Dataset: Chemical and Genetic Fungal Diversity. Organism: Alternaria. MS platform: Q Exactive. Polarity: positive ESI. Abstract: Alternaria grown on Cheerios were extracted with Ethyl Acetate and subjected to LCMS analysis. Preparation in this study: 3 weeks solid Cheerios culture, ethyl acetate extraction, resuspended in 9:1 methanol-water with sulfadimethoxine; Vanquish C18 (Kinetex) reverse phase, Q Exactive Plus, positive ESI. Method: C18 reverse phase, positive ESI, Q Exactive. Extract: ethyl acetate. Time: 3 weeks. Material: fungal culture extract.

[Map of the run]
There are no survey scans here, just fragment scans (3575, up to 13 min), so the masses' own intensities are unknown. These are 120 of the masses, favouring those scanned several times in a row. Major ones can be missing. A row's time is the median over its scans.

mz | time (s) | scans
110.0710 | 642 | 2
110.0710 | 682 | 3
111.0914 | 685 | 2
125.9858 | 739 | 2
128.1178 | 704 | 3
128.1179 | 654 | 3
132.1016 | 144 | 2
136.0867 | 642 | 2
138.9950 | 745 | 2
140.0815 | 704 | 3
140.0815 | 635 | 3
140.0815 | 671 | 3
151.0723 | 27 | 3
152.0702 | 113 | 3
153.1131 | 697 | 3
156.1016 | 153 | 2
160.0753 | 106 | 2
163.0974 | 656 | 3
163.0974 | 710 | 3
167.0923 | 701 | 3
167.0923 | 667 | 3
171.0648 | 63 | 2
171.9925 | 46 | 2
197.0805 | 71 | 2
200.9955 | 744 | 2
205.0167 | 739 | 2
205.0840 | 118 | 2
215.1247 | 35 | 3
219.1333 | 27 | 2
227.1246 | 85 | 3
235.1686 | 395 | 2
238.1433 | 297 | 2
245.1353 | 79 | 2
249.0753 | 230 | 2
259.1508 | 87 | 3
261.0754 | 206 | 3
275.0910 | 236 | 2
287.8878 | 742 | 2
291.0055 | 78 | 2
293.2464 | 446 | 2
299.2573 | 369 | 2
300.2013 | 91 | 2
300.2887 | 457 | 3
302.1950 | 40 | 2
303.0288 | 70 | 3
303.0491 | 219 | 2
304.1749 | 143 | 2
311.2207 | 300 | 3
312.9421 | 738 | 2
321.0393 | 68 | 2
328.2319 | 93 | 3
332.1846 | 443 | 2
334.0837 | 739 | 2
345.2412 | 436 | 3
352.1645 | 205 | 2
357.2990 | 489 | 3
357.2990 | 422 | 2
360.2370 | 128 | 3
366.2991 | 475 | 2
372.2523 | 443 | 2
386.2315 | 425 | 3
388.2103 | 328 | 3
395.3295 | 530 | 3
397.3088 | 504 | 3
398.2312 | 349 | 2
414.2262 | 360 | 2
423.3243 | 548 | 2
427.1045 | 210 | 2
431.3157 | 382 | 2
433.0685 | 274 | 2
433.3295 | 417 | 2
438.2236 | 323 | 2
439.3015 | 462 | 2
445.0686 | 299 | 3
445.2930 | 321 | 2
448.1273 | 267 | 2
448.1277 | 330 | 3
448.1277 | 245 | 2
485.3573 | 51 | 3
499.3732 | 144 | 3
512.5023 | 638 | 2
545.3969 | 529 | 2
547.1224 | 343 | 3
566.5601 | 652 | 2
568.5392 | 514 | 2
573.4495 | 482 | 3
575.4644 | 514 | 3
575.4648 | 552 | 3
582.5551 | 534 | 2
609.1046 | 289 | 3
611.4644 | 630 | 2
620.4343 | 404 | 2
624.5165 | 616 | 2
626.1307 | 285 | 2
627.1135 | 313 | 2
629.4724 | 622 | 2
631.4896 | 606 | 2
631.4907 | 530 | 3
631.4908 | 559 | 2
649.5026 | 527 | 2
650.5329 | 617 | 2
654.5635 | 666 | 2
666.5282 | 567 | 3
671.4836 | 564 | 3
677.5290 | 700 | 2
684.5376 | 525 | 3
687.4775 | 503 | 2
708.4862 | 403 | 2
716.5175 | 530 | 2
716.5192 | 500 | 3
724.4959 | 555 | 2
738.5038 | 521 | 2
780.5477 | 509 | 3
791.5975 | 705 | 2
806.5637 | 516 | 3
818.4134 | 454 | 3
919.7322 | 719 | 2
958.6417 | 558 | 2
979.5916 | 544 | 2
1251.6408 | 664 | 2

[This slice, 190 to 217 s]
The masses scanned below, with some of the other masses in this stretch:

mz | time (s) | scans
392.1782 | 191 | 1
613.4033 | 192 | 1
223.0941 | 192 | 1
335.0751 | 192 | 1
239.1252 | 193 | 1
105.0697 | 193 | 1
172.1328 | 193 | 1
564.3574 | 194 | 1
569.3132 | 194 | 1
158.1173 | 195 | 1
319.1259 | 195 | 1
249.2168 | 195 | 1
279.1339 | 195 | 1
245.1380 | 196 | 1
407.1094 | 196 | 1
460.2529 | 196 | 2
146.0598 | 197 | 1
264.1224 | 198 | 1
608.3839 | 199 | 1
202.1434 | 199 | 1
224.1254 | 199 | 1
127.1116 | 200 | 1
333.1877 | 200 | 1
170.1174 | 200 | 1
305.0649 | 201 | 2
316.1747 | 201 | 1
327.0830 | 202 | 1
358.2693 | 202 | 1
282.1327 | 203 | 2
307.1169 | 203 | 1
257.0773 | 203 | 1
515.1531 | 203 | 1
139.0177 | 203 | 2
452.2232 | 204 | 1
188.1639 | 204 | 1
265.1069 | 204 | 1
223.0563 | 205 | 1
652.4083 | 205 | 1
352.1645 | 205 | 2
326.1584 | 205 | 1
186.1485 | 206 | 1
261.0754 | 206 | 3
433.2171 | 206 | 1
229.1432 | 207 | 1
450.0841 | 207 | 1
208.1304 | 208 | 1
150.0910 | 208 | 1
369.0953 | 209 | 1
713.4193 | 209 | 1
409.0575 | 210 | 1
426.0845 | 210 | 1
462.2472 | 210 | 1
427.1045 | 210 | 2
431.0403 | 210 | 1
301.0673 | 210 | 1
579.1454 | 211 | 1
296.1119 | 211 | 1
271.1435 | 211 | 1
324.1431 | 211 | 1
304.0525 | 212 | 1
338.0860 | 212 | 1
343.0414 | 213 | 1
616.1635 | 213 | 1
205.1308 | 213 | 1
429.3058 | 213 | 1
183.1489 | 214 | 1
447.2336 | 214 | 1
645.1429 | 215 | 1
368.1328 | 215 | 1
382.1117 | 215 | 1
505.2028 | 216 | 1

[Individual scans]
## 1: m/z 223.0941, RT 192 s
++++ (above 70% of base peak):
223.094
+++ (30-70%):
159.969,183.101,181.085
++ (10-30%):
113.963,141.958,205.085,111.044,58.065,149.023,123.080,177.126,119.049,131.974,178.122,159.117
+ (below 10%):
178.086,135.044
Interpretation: Ion formula probably C10H16NaO4+. This scan alone may not settle the call.

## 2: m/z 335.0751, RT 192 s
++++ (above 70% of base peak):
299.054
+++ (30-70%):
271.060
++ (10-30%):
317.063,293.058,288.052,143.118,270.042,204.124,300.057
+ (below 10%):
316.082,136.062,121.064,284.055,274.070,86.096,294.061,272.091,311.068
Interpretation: Losses from the precursor: 2 H2O to 299.054, CH2O2 + H2O to 271.060. C16H15O8+; most likely C16H14O8 as [M+H]+. No structure assigned.

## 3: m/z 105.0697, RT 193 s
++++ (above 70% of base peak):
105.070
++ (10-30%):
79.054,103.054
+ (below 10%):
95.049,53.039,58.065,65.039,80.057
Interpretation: Composition C8H9+; not identified further.

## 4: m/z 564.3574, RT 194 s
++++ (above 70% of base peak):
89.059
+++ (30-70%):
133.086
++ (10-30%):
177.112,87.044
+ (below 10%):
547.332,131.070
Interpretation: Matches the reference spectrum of dodecaethylene glycol. Formula C24H50O13, ion [M+NH4]+, structure C(COCCOCCO)OCCOCCOCCOCCOCCOCCOCCOCCOCCO. (Organooxygen compounds)

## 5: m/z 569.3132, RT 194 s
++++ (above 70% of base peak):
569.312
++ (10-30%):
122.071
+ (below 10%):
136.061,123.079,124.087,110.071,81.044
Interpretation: Comes out with scan 4, and together they fit one molecule, C24H50O13, as [M+NH4]+ there and [M+Na]+ here. That would make the ion C24H50NaO13+.

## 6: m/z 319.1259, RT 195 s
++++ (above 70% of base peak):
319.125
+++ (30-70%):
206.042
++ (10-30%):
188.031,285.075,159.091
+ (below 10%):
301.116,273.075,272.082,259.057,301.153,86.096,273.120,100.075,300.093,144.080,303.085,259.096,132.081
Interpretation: Losses from the precursor: H2O to 301.116, CH2O2 to 273.120. C14H20N2NaO5+; most likely C14H20N2O5 as [M+Na]+. No structure assigned. This scan alone may not settle the call.

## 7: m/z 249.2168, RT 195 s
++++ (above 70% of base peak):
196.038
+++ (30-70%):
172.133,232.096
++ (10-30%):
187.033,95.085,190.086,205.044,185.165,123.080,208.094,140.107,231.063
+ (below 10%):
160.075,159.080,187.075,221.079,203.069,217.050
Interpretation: No formula scored well. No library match.

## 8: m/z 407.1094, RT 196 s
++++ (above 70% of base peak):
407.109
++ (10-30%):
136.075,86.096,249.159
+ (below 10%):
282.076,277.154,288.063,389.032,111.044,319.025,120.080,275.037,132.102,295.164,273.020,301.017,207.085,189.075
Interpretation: Small ions: 136.075 C8H10NO+, 132.102 C6H14NO2+, 120.080 C8H10N+, 111.044 C6H7O2+, 86.096 C5H12N+. Possible markers: 136.075 (tyrosine immonium), 86.096 (leucine or isoleucine immonium). No formula scored well. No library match.

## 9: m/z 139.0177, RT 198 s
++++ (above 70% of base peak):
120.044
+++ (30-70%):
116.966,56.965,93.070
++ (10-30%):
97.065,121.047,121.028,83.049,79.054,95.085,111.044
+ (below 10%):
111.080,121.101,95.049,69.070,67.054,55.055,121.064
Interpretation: Small ions: 55.055 C4H7+. No formula scored well. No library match.

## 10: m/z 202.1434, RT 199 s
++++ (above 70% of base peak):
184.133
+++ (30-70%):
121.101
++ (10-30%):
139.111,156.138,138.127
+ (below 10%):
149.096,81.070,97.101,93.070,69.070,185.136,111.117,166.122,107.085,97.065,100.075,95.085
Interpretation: Losses from the precursor: H2O to 184.133, CH2O2 to 156.138, CH2O2 + H2O to 138.127. [M+H]+ of C10H19NO3; best candidate, uncertain: 10-amino-10-oxodecanoic acid, NC(=O)CCCCCCCCC(=O)O. Likely class: Fatty Acyls.
Chance of each structure for C10H19NO3 [M+H]+:
  0.62 10-amino-10-oxodecanoic acid, NC(=O)CCCCCCCCC(=O)O
  0.08 8-amino-3,6-dimethyl-8-oxooctanoic acid, CC(CCC(C)CC(=O)O)CC(N)=O
  0.30 something else

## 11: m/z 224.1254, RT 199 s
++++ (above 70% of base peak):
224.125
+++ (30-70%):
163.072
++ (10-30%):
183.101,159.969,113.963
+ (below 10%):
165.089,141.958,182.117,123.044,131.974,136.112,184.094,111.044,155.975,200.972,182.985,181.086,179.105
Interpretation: Appears at about the same time as scan 10, and together they fit one molecule, C10H19NO3, as [M+H]+ there and [M+Na]+ here. Going by this scan only: No formula scored well. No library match.

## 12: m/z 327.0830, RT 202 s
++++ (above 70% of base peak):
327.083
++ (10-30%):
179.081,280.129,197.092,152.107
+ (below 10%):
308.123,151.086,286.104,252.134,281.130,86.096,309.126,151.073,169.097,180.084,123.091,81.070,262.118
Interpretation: Small ions: 169.097 C8H13N2O2+, 152.107 C9H14NO+, 151.086 C8H11N2O+, 123.091 C7H11N2+, 86.096 C5H12N+. Possible markers: 86.096 (leucine or isoleucine immonium). No formula scored well. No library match.

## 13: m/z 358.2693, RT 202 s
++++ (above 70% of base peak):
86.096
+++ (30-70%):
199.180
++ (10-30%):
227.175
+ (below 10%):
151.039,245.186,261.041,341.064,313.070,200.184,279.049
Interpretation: C18H36N3O4+; most likely C18H35N3O4 as [M+H]+. No structure assigned.
Chance of each structure for C18H35N3O4 [M+H]+:
  0.15 Leu-leu-leu, CC(C)CC(N)C(=O)NC(CC(C)C)C(=O)NC(CC(C)C)C(=O)O
  0.04 Ile-Ile-Ile, CCC(C)C(N)C(=O)NC(C(=O)NC(C(=O)O)C(C)CC)C(C)CC
  0.81 something else

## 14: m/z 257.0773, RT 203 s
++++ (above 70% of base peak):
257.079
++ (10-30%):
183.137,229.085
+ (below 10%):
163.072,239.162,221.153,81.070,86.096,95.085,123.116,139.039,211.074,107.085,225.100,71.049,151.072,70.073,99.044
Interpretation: Small ions: 139.039 C7H7O3+, 107.085 C8H11+, 95.085 C7H11+, 81.070 C6H9+, 71.049 C4H7O+. No formula scored well. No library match.

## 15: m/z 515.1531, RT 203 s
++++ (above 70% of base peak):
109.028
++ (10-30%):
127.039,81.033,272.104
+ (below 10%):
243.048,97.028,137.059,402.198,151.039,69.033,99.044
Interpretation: Small ions: 137.059 C8H9O2+, 127.039 C6H7O3+, 109.028 C6H5O2+, 97.028 C5H5O2+, 81.033 C5H5O+. No formula scored well. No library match.

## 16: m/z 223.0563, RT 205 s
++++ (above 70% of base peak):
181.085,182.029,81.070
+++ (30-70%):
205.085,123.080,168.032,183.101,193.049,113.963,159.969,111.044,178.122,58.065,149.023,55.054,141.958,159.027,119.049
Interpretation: Ion formula probably C9H12NaO5+. This scan alone may not settle the call.

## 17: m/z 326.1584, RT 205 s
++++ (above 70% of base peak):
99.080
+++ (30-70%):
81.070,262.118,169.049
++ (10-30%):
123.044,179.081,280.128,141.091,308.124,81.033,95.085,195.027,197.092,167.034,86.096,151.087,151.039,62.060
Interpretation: [M+NH4]+ of C16H20O6; best candidate, uncertain: 11-Hydroxycurvularin, CC1CCCC(O)CC(=O)c2c(O)cc(O)cc2CC(=O)O1.
Chance of each structure for C16H20O6 [M+NH4]+:
  0.51 11-Hydroxycurvularin, CC1CCCC(O)CC(=O)c2c(O)cc(O)cc2CC(=O)O1
  0.04 Sumalactone A, CC(O)CC1CCCC(=O)c2c(O)cc(O)cc2CC(=O)O1
  0.03 Curvulone C, CC1CCCC(CC(=O)c2c(O)cc(O)cc2CC(=O)O)O1
  0.42 something else

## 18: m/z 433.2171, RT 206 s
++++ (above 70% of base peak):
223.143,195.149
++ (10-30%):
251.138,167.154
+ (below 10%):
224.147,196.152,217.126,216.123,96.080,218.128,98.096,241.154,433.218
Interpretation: Small ions: 167.154 C10H19N2+. Tentative formulas, best first: C20H37N2O4S2+, score 0.12. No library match.

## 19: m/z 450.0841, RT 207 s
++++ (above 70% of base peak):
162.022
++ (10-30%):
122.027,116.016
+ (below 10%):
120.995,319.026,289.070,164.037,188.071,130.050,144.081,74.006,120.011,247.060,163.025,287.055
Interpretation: Ion formula probably C20H20NO9S+. Another ion of the same compound would help confirm this.

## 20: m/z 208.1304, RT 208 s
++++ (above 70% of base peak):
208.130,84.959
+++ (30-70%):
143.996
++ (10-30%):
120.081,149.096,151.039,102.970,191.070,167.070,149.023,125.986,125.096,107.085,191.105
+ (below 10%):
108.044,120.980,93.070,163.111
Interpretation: Losses from the precursor: NH3 to 191.105. Composition C10H19NNaO2+; not identified further. Another ion of the same compound would help confirm this.

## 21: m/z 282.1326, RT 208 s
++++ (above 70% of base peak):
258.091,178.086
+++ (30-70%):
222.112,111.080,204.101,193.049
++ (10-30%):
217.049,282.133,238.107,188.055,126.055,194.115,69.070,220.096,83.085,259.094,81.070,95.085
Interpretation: Losses from the precursor: C2H4O2 to 222.112. C14H20NO5+; most likely C14H19NO5 as [M+H]+. No structure assigned.

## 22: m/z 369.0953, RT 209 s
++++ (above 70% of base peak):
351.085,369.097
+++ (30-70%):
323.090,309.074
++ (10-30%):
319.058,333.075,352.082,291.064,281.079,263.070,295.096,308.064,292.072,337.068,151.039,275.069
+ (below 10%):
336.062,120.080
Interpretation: Losses from the precursor: H2O to 351.085, 2 H2O to 333.075, CH2O2 to 323.090, C2H4O2 to 309.074. C20H17O7+; most likely C20H16O7 as [M+H]+. No structure assigned.

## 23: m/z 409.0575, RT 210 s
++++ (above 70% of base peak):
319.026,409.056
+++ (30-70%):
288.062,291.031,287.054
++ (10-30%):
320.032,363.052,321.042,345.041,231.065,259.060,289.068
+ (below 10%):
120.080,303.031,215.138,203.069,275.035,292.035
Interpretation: Losses from the precursor: CH2O2 to 363.052, CH2O2 + H2O to 345.041. C18H17O9S+; most likely C18H16O9S as [M+H]+. No structure assigned.

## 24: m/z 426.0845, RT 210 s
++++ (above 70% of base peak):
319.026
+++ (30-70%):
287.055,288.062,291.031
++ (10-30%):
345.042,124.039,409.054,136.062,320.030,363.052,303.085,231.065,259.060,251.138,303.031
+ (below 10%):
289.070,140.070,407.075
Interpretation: Appears at about the same time as scan 23, and together they fit one molecule, C18H16O9S, as [M+H]+ there and [M+NH4]+ here. The ion is then C18H20NO9S+.

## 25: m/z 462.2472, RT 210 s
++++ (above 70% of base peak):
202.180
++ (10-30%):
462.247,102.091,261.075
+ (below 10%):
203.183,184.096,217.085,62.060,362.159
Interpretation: Small ions: 102.091 C5H12NO+. Tentative formulas, best first: C25H36NO7+, score 0.86. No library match.

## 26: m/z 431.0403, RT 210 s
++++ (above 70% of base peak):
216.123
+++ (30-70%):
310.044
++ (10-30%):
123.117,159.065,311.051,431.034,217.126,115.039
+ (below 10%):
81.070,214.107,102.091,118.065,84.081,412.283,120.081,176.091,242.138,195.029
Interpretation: Elutes with scan 23, and together they fit one molecule, C18H16O9S, as [M+H]+ there and [M+Na]+ here. So this ion is probably C18H16NaO9S+.

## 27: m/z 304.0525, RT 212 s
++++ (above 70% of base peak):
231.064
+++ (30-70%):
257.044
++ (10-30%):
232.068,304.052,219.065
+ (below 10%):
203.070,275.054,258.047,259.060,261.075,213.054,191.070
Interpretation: Ion formula probably C15H11O7+. The selected precursor is its M+1 isotope peak.

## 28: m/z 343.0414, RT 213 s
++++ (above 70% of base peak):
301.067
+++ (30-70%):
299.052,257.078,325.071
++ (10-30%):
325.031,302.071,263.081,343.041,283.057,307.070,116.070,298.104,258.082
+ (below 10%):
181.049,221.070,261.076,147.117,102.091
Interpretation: Losses from the precursor: H2O to 325.031, CO2 to 299.052. C15H12NaO8+; most likely C15H12O8 as [M+Na]+. No structure assigned. Some main peaks are unassigned, so the spectrum may be mixed.

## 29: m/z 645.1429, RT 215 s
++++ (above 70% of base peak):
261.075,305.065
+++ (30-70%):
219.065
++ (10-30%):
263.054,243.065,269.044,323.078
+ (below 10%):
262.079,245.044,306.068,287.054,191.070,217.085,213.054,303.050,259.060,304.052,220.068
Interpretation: Composition C30H29O16+; not identified further.

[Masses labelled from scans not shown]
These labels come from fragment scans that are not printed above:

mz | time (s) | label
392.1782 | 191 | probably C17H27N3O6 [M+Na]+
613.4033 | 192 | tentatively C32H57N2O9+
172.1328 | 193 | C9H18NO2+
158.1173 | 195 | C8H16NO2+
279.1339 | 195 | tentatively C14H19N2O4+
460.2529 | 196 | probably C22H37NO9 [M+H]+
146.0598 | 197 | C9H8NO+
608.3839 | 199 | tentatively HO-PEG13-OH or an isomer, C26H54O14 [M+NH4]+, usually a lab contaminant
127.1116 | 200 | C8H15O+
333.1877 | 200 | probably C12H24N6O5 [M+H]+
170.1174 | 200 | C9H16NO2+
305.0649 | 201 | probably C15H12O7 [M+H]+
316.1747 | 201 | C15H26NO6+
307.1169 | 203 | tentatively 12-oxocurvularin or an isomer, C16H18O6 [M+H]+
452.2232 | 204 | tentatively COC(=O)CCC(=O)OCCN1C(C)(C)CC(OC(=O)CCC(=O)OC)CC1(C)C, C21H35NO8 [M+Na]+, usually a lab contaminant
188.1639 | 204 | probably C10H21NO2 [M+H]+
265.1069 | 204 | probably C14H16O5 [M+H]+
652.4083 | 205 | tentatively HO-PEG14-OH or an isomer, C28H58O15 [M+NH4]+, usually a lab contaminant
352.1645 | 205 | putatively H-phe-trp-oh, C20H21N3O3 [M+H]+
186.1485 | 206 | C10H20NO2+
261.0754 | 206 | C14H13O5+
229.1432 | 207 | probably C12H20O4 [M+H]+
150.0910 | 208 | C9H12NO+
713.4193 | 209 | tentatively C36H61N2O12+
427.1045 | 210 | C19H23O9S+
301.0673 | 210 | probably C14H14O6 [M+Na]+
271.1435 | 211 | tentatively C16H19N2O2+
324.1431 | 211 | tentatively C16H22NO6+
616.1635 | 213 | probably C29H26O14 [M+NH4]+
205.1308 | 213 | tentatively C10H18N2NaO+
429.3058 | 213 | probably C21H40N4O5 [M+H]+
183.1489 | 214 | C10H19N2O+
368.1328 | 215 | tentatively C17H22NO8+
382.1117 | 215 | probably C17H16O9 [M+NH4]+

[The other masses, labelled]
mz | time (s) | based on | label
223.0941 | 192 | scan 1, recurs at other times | tentatively C10H16NaO4+ (perhaps background, or a peak's tail)
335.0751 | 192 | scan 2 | probably C16H14O8 [M+H]+
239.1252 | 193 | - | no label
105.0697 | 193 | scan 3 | probably C8H9+
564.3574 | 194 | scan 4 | putatively dodecaethylene glycol, C24H50O13 [M+NH4]+, usually a lab contaminant
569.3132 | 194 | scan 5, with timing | probably [M+Na]+ of the molecule that gives 564.3574 (putatively dodecaethylene glycol), usually a lab contaminant
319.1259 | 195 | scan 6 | probably C14H20N2O5 [M+Na]+
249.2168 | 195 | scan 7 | no label
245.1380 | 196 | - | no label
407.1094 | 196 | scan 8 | no label
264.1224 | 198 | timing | probably [M+H-H2O]+ of the molecule that gives 282.1327 (C14H19NO5)
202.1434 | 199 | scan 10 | tentatively 10-amino-10-oxodecanoic acid, C10H19NO3 [M+H]+
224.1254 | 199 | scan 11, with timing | probably [M+Na]+ of the molecule that gives 202.1434 (tentatively 10-amino-10-oxodecanoic acid)
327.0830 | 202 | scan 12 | no label
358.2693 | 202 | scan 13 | probably C18H35N3O4 [M+H]+
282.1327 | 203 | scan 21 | probably C14H19NO5 [M+H]+
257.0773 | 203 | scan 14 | no label
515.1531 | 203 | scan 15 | no label
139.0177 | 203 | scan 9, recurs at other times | no label (perhaps background, or a peak's tail)
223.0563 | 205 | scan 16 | tentatively C9H12NaO5+
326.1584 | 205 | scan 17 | tentatively 11-Hydroxycurvularin, C16H20O6 [M+NH4]+
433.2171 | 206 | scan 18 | no label
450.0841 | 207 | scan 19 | tentatively C20H20NO9S+
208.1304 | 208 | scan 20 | probably C10H19NNaO2+
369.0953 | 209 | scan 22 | probably C20H16O7 [M+H]+
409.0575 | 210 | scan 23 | probably C18H16O9S [M+H]+
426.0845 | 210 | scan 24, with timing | probably [M+NH4]+ of the molecule that gives 409.0575 (C18H16O9S)
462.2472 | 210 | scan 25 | no label
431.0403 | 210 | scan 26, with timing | probably [M+Na]+ of the molecule that gives 409.0575 (C18H16O9S)
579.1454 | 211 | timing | probably [2M+Na]+ of the molecule that gives 301.0673 (C14H14O6)
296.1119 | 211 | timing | probably [M+NH4]+ of the molecule that gives 301.0673 (C14H14O6)
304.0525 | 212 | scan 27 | perhaps an isotope peak of C15H11O7+
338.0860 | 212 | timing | probably [M+NH4]+ of the molecule that gives 343.0414 (C15H12O8)
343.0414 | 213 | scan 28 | probably C15H12O8 [M+Na]+ (the spectrum may be mixed)
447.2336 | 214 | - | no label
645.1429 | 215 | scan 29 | C30H29O16+
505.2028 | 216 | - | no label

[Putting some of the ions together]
- At 194 s, 2 masses probably come from one molecule, putatively dodecaethylene glycol (C24H50O13), usually a lab contaminant: 564.3574 [M+NH4]+ and 569.3132 [M+Na]+.
- At 199 s, 2 masses probably come from one molecule, tentatively 10-amino-10-oxodecanoic acid (C10H19NO3): 202.1434 [M+H]+ and 224.1254 [M+Na]+.
- At 203 s, 2 masses probably come from one molecule, C14H19NO5: 282.1327 [M+H]+ and 264.1224 [M+H-H2O]+.
- At 210 s, 3 masses probably come from one molecule, C18H16O9S: 409.0575 [M+H]+, 431.0403 [M+Na]+ and 426.0845 [M+NH4]+.
- At 210 s, 3 masses probably come from one molecule, C14H14O6: 301.0673 [M+Na]+, 296.1119 [M+NH4]+ and 579.1454 [2M+Na]+.
- At 213 s, 2 masses probably come from one molecule, C15H12O8: 343.0414 [M+Na]+ and 338.0860 [M+NH4]+.